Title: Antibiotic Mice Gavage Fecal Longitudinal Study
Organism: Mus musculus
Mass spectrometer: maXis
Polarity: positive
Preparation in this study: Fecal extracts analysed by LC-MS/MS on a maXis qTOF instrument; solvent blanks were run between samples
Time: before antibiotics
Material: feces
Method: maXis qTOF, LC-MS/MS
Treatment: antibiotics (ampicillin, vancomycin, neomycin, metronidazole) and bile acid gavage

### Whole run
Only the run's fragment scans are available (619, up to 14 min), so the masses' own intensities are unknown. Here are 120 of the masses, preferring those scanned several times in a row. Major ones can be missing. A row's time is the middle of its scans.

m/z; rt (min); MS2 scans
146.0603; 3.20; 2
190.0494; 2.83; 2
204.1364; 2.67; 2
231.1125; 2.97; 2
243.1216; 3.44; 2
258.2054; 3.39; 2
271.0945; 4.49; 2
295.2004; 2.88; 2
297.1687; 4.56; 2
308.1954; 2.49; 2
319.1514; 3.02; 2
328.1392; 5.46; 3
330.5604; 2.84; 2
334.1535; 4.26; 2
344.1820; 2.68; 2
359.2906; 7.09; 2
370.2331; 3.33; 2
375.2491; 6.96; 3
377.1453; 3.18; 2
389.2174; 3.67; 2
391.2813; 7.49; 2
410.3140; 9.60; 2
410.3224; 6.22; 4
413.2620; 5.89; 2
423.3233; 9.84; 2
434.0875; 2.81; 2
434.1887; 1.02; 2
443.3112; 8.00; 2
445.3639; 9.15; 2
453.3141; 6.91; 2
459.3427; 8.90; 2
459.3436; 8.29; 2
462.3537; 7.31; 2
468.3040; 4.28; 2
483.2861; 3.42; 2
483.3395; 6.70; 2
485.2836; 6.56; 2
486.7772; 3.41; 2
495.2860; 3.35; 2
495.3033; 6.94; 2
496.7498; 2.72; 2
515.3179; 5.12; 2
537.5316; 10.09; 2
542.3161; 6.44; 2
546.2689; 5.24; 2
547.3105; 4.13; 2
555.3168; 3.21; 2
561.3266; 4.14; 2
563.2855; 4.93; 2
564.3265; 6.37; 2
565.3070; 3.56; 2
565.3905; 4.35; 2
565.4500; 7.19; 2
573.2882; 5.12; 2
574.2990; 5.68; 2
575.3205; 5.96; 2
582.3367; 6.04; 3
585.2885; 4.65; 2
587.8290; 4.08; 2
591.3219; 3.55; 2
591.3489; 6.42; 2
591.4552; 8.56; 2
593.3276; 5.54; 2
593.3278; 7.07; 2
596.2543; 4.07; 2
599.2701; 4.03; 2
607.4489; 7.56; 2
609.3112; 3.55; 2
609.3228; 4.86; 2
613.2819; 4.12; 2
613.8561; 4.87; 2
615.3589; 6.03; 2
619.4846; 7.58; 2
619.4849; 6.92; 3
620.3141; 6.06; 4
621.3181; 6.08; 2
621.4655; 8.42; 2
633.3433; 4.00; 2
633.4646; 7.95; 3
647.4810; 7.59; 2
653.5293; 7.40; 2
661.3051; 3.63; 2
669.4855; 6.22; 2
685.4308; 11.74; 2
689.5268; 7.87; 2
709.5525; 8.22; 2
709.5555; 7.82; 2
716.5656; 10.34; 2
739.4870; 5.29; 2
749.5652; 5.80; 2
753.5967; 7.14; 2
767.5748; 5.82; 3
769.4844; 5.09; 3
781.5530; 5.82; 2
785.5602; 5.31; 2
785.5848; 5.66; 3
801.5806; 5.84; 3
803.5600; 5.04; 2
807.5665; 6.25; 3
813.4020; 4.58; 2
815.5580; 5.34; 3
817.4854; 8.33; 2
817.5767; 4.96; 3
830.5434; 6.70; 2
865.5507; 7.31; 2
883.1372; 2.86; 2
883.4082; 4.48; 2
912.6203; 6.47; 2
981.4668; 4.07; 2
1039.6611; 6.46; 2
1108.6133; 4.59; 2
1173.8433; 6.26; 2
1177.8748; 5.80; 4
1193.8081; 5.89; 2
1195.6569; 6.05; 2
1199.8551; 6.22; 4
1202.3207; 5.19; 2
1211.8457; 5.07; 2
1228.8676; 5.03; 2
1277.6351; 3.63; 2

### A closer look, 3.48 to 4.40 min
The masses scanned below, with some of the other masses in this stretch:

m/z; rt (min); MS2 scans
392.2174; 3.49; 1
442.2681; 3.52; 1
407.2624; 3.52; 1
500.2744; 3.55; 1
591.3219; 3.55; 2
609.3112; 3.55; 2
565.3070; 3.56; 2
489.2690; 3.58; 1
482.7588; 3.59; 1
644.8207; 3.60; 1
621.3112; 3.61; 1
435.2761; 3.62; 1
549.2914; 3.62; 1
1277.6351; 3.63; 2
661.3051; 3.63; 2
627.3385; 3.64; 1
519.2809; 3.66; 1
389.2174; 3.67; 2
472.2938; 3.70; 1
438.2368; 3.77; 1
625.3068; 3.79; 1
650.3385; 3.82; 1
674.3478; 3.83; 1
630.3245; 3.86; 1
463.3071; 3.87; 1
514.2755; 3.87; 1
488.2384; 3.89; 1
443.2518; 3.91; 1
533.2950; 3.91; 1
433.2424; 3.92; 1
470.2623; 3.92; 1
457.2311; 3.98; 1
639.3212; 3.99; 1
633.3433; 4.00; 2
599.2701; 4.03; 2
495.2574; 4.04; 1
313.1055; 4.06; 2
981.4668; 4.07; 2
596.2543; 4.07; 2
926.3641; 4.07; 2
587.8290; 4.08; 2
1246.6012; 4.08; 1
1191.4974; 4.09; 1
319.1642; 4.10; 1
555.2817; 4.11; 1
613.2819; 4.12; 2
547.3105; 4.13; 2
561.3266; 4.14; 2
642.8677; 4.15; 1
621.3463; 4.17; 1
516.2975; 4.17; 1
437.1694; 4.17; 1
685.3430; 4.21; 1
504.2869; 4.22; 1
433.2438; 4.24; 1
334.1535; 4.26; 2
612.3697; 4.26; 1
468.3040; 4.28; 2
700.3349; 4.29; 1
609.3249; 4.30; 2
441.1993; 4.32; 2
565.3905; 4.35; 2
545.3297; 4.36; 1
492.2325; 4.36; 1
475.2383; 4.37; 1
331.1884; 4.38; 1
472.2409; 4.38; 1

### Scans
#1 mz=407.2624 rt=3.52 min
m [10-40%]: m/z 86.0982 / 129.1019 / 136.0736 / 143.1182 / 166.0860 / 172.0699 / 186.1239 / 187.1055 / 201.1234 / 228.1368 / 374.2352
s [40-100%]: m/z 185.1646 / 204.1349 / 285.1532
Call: The ion at 204.1349 would be the monomer if this is a proton-bound dimer. Small ions: 143.1182 C7H15N2O+.

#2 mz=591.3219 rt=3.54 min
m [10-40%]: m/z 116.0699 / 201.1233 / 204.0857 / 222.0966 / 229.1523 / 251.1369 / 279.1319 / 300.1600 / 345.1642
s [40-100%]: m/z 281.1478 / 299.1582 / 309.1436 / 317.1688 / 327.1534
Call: C26H47N4O11+; most likely C26H46N4O11 as [M+H]+. No structure assigned.
Fragment ions: m/z 345.1642 C15H25N2O7+; m/z 327.1534 C15H23N2O6+; m/z 317.1688 C14H25N2O6+; m/z 309.1436 C15H21N2O5+; m/z 299.1582 C14H23N2O5+; m/z 281.1478 C14H21N2O4+; m/z 279.1319 C14H19N2O4+; m/z 222.0966 C8H16NO6+; m/z 204.0857 C8H14NO5+; m/z 201.1233 C9H17N2O3+; m/z 116.0699 C5H10NO2+

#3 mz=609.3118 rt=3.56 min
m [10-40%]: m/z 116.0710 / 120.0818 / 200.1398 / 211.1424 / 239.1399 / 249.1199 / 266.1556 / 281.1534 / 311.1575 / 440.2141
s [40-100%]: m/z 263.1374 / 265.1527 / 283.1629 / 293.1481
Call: Best ion formula, uncertain: C29H45N4O10+.
Fragment ions: m/z 440.2141 C21H32N2O8+•; m/z 293.1481 C15H21N2O4+; m/z 281.1534 C19H21O2+; m/z 265.1527 C14H21N2O3+; m/z 263.1374 C14H19N2O3+; m/z 249.1199 C8H17N4O5+; m/z 239.1399 C12H19N2O3+; m/z 211.1424 C11H19N2O2+; m/z 200.1398 C9H18N3O2+; m/z 116.0710 C5H10NO2+

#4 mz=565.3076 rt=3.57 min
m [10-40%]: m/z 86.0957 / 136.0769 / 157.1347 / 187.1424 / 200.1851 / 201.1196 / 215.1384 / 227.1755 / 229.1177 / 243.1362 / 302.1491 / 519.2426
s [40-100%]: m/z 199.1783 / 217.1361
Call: Small ions: 86.0957 C5H12N+. Often a marker: 86.0957 (leucine or isoleucine immonium); isomers are possible.

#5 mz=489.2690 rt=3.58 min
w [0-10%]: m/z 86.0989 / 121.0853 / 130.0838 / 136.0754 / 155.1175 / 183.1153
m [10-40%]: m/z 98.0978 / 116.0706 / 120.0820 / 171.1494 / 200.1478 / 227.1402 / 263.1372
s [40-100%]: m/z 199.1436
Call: Best ion formula, uncertain: C25H37N4O6+.
Fragment ions: m/z 263.1372 C14H19N2O3+; m/z 227.1402 C14H17N3+•; m/z 199.1436 C10H19N2O2+; m/z 171.1494 C9H19N2O+; m/z 155.1175 C8H15N2O+; m/z 116.0706 C5H10NO2+

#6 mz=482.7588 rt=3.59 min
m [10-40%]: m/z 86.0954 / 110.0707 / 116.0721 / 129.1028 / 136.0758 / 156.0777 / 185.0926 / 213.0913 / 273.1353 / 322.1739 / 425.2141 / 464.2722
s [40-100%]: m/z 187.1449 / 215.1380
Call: Small ions: 136.0758 C8H10NO+, 129.1028 C6H13N2O+, 110.0707 C5H8N3+, 86.0954 C5H12N+. Often a marker: 136.0758 (tyrosine immonium); isomers are possible.

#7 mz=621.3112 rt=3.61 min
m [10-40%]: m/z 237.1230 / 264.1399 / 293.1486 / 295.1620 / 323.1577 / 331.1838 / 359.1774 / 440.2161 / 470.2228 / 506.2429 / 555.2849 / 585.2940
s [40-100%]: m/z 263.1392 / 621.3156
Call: Best ion formula, uncertain: C30H45N4O10+. Another ion of the same compound would help confirm this.
Fragment ions: m/z 621.3156 precursor; m/z 585.2940 C30H41N4O8+ loss of 2 H2O; m/z 506.2429 C29H34N2O6+•; m/z 470.2228 C22H34N2O9+•; m/z 440.2161 C24H30N3O5+ loss of C6H15NO5; m/z 359.1774 C11H27N4O9+; m/z 293.1486 C15H21N2O4+; m/z 263.1392 C14H19N2O3+; m/z 237.1230 C12H17N2O3+

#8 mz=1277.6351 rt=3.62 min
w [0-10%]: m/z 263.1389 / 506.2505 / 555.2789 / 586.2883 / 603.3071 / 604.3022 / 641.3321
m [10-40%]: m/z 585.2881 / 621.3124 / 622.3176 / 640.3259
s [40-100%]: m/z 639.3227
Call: Best ion formula, uncertain: C60H93N8O22+. Another ion of the same compound would help confirm this. Some main peaks are unassigned, so the spectrum may be mixed.

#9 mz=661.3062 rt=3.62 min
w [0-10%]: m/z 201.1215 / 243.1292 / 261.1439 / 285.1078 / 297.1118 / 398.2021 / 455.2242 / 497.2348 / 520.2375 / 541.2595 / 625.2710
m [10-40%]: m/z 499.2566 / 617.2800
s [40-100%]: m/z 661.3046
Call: Best ion formula, uncertain: C30H46N4NaO11+. Another ion of the same compound would help confirm this.
Fragment ions: m/z 661.3046 precursor; m/z 261.1439 C11H21N2O5+; m/z 243.1292 C6H19N4O6+; m/z 201.1215 C7H18N2NaO3+

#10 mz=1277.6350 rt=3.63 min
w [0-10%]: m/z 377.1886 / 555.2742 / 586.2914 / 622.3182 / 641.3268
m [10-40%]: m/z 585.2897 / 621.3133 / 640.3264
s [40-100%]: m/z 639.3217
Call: Best ion formula, uncertain: C60H93N8O22+. Another ion of the same compound would help confirm this. Some main peaks are unassigned, so the spectrum may be mixed.

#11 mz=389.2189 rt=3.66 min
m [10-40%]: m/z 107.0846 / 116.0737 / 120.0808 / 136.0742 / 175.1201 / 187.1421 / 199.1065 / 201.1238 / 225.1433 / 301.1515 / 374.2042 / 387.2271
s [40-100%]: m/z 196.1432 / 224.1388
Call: Small ions: 120.0808 C8H10N+, 107.0846 C8H11+. Often a marker: 120.0808 (phenylalanine immonium); isomers are possible.

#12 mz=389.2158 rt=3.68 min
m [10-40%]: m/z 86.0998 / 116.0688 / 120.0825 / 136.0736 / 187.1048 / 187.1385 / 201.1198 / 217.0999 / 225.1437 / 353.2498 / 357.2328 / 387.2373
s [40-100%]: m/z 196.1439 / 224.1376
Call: Unknown.

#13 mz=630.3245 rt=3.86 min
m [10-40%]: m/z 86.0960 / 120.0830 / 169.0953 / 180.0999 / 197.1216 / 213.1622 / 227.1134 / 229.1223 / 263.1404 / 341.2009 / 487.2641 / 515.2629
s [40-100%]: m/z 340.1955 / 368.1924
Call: Best ion formula, uncertain: C33H45N5NaO6+.
Fragment ions: m/z 263.1404 C17H20NaO+; m/z 229.1223 C15H17O2+; m/z 227.1134 C9H15N4O3+; m/z 180.0999 C8H15NNaO2+; m/z 169.0953 C6H14N2NaO2+; m/z 86.0960 C5H12N+

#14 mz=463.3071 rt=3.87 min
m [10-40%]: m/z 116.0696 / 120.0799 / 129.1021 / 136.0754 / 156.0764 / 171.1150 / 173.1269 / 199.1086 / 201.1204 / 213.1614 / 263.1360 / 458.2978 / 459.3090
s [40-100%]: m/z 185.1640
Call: Small ions: 120.0799 C8H10N+, 116.0696 C5H10NO2+.

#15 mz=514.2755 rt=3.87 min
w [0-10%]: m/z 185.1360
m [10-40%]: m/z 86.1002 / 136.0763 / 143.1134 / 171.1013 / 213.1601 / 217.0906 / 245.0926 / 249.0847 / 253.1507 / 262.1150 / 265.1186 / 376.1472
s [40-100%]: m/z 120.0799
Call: Small ions: 136.0763 C8H10NO+, 120.0799 C8H10N+. Often a marker: 136.0763 (tyrosine immonium), 120.0799 (phenylalanine immonium); isomers are possible.

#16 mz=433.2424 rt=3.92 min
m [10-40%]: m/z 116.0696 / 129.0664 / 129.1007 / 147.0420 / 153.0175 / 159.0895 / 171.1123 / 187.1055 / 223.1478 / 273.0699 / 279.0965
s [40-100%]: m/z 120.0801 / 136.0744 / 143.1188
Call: Small ions: 120.0801 C8H10N+, 116.0696 C5H10NO2+. Often a marker: 120.0801 (phenylalanine immonium); isomers are possible.

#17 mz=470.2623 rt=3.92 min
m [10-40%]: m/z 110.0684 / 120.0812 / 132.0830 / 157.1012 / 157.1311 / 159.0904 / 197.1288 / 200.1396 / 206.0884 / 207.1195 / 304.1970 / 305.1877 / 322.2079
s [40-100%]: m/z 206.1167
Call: Small ions: 157.1012 C12H13+, 120.0812 C8H10N+. Often a marker: 120.0812 (phenylalanine immonium); isomers are possible.

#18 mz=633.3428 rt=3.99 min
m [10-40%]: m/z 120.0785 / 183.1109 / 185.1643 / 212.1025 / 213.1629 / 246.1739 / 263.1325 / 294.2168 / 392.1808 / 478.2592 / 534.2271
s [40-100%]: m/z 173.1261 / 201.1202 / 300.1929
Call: No annotation.

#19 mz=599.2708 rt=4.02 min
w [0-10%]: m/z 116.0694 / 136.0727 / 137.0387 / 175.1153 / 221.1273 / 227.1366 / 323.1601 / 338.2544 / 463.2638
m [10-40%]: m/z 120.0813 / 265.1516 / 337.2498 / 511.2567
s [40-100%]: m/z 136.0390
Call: Small ions: 120.0813 C8H10N+.

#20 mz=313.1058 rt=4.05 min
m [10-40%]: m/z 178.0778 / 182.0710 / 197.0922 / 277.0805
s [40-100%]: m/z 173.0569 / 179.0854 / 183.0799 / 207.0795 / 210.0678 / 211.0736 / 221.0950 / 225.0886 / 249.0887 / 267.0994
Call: Composition C18H17O5+; not identified further. A better scan would help confirm this.

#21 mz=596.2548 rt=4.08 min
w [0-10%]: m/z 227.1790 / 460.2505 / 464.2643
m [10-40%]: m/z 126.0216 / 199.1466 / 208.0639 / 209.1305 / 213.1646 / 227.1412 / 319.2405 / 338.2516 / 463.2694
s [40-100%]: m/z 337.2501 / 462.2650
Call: Tentatively 3-Sulfocholyltaurine, CC(CCC(=O)NCCS(=O)(=O)O)C1CCC2C3C(O)CC4CC(OS(=O)(=O)O)CCC4(C)C3CC(O)C12C or a related isomer (C26H45NO10S2, [M+H]+).
Fragment ions: m/z 460.2505 C22H38NO9+ loss of C4H8OS2; m/z 337.2501 C24H33O+; m/z 319.2405 C24H31+; m/z 227.1790 C17H23+; m/z 213.1646 C16H21+; m/z 208.0639 C7H14NO4S+; m/z 199.1466 C15H19+; m/z 126.0216 C2H8NO3S+
Possible structures for C26H45NO10S2 [M+H]+ (probability): 40% 3-Sulfocholyltaurine, CC(CCC(=O)NCCS(=O)(=O)O)C1CCC2C3C(O)CC4CC(OS(=O)(=O)O)CCC4(C)C3CC(O)C12C; 13% CC(CCC(=O)NCCS(=O)(=O)O)C1CCC2C3C(OS(=O)(=O)O)CC4CC(O)CCC4(C)C3CC(O)C12C; 6% CC(CCC(=O)NCCS(=O)(=O)O)C1CCC2C3C(OS(=O)(=O)O)C(O)C4CC(O)CCC4(C)C3CCC12C; 41% something else

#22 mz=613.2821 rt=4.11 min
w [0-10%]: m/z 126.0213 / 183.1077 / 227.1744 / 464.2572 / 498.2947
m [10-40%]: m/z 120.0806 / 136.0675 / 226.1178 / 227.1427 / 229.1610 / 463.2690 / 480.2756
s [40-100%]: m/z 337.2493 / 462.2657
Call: Elutes with scan 21, and together they fit one molecule, C26H45NO10S2, as [M+H]+ there and [M+NH4]+ here. Tentatively 3-Sulfocholyltaurine, CC(CCC(=O)NCCS(=O)(=O)O)C1CCC2C3C(O)CC4CC(OS(=O)(=O)O)CCC4(C)C3CC(O)C12C or a related isomer (C26H45NO10S2, [M+NH4]+).
Fragment ions: m/z 229.1610 C13H25OS+; m/z 227.1744 C12H23N2O2+; m/z 227.1427 C16H19O+; m/z 126.0213 C2H8NO3S+; m/z 120.0806 C8H10N+
Possible structures for C26H45NO10S2 [M+NH4]+ (probability): 21% 3-Sulfocholyltaurine, CC(CCC(=O)NCCS(=O)(=O)O)C1CCC2C3C(O)CC4CC(OS(=O)(=O)O)CCC4(C)C3CC(O)C12C; 11% CC(CCC(=O)NCCS(=O)(=O)O)C1CCC2C3C(OS(=O)(=O)O)CC4CC(O)CCC4(C)C3CC(O)C12C; 7% CC(CCC(=O)NCCS(=O)(=O)O)C1CCC2C3C(OS(=O)(=O)O)C(O)C4CC(O)CCC4(C)C3CCC12C; 61% something else

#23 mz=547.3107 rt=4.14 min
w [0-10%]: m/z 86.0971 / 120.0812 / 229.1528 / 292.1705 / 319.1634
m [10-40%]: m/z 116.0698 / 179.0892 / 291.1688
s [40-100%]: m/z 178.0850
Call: C28H43N4O7+; most likely C28H42N4O7 as [M+H]+. No structure assigned.
Fragment ions: m/z 319.1634 C17H23N2O4+; m/z 291.1688 C16H23N2O3+; m/z 116.0698 C5H10NO2+; m/z 86.0971 C5H12N+

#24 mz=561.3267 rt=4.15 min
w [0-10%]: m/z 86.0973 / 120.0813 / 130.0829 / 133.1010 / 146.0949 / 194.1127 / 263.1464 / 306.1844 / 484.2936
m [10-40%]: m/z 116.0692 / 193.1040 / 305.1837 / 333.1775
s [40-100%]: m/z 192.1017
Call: C29H45N4O7+; most likely C29H44N4O7 as [M+H]+. No structure assigned.
Fragment ions: m/z 333.1775 C13H25N4O6+; m/z 305.1837 C17H25N2O3+; m/z 194.1127 C6H16N3O4+; m/z 192.1017 C11H14NO2+; m/z 133.1010 C10H13+; m/z 120.0813 C8H10N+; m/z 86.0973 C5H12N+

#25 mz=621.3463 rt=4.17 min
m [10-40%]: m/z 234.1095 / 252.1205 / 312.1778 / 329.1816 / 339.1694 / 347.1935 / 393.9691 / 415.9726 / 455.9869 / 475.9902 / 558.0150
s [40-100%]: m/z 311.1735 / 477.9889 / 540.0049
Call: Unknown.

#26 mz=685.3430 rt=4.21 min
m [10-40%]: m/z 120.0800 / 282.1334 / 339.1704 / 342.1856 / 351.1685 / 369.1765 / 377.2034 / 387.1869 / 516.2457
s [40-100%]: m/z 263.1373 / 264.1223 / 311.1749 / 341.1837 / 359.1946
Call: Small ions: 120.0800 C8H10N+. Often a marker: 120.0800 (phenylalanine immonium); isomers are possible.

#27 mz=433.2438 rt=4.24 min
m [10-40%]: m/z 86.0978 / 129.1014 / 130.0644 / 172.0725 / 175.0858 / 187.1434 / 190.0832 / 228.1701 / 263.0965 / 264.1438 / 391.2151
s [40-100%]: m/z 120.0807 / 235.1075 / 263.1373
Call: Small ions: 130.0644 C9H8N+, 120.0807 C8H10N+. Often a marker: 120.0807 (phenylalanine immonium); isomers are possible.

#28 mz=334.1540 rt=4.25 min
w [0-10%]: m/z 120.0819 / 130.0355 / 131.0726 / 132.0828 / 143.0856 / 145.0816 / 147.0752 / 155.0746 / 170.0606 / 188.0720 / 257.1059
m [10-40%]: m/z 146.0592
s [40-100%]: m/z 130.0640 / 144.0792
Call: C20H20N3O2+; most likely C20H19N3O2 as [M+H]+. No structure assigned. Class: Indoles and derivatives.
Fragment ions: m/z 257.1059 C18H13N2+ loss of C2H7NO2; m/z 146.0592 C9H8NO+ loss of C11H12N2O; m/z 143.0856 C11H11+ loss of C9H9N3O2; m/z 130.0640 C9H8N+

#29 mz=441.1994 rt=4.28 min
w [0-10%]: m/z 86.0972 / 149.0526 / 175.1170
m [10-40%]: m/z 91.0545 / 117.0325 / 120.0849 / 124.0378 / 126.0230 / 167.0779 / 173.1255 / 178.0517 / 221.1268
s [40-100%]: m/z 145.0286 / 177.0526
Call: Best ion formula, uncertain: C24H29N2O6+.

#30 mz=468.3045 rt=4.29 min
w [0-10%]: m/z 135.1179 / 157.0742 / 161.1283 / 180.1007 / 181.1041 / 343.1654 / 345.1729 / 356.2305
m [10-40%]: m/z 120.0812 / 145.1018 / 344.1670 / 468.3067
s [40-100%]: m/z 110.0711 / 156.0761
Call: C24H42N3O6+; most likely C24H41N3O6 as [M+H]+. No structure assigned. A better scan would help confirm this.
Fragment ions: m/z 468.3067 precursor; m/z 180.1007 C10H14NO2+; m/z 161.1283 C7H17N2O2+; m/z 156.0761 C6H10N3O2+; m/z 145.1018 C11H13+; m/z 120.0812 C8H10N+; m/z 110.0711 C5H8N3+
Possible structures for C24H41N3O6 [M+H]+ (probability): 13% CCCCCCCCC1OOC(CCCCCCCC(=O)NC(Cc2cnc[nH]2)C(=O)O)O1 (in silico); 87% something else

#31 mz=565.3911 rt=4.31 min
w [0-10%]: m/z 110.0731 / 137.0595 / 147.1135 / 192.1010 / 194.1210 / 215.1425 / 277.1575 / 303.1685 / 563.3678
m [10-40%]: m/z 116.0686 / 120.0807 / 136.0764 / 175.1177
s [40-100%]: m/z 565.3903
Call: Small ions: 136.0764 C8H10NO+, 120.0807 C8H10N+. Often a marker: 136.0764 (tyrosine immonium), 120.0807 (phenylalanine immonium); isomers are possible.

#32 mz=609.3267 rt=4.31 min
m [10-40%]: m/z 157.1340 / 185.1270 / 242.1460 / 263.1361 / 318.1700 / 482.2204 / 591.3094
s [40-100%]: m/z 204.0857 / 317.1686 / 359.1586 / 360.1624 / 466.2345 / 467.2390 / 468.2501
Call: Small ions: 157.1340 C8H17N2O+.

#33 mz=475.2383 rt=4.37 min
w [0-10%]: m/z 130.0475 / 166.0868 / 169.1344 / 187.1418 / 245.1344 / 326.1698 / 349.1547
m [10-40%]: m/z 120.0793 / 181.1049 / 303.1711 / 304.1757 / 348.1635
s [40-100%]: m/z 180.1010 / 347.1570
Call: Small ions: 166.0868 C9H12NO2+.

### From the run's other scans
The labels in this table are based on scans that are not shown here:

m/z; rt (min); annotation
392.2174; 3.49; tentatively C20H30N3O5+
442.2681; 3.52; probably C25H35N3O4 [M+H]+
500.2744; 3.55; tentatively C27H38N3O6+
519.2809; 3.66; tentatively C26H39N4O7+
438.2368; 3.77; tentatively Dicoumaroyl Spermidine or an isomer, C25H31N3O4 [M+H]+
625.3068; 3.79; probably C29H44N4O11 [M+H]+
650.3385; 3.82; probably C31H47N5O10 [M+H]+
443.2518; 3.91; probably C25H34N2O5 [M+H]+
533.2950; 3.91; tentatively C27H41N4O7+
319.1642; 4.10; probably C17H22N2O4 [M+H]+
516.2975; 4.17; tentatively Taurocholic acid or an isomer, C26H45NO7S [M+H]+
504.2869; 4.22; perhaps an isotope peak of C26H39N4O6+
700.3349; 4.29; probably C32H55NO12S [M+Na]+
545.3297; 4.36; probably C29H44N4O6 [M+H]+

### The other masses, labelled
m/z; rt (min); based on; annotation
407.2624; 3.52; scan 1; not assigned
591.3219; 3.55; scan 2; probably C26H46N4O11 [M+H]+
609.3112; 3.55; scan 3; tentatively C29H45N4O10+
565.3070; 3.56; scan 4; not assigned
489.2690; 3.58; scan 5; tentatively C25H37N4O6+
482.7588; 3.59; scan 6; not assigned
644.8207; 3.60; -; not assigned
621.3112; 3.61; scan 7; tentatively C30H45N4O10+
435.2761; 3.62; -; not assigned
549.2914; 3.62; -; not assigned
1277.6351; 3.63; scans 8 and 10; tentatively C60H93N8O22+ (the spectrum may be mixed)
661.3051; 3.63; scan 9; tentatively C30H46N4NaO11+
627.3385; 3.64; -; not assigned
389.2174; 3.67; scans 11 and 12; not assigned
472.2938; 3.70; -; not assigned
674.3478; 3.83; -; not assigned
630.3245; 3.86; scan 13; tentatively C33H45N5NaO6+
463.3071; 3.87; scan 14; not assigned
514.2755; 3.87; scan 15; not assigned
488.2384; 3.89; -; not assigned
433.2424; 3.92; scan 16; not assigned
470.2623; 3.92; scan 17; not assigned
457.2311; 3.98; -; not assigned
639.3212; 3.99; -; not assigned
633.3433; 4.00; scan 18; not assigned
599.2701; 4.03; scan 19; not assigned
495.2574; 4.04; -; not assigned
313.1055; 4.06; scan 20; probably C18H17O5+
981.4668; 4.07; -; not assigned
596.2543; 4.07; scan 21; tentatively 3-Sulfocholyltaurine or an isomer, C26H45NO10S2 [M+H]+
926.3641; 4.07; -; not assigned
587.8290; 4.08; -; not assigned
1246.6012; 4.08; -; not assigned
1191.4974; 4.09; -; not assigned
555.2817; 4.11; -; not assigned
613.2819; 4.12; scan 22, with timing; probably [M+NH4]+ of the molecule that gives 596.2543 (tentatively 3-Sulfocholyltaurine or an isomer)
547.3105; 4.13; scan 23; probably C28H42N4O7 [M+H]+
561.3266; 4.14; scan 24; probably C29H44N4O7 [M+H]+
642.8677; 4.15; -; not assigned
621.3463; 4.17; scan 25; not assigned
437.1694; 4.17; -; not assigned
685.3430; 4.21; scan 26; not assigned
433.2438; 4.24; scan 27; not assigned
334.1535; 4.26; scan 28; probably C20H19N3O2 [M+H]+
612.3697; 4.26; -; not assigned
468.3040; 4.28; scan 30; probably C24H41N3O6 [M+H]+
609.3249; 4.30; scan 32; not assigned
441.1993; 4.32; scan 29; tentatively C24H29N2O6+
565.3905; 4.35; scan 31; not assigned
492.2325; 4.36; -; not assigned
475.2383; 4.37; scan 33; not assigned
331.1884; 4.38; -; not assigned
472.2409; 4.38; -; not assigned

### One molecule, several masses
- At 4.07 min, 2 masses probably come from one molecule, tentatively 3-Sulfocholyltaurine or an isomer (C26H45NO10S2): 596.2543 [M+H]+ and 613.2819 [M+NH4]+.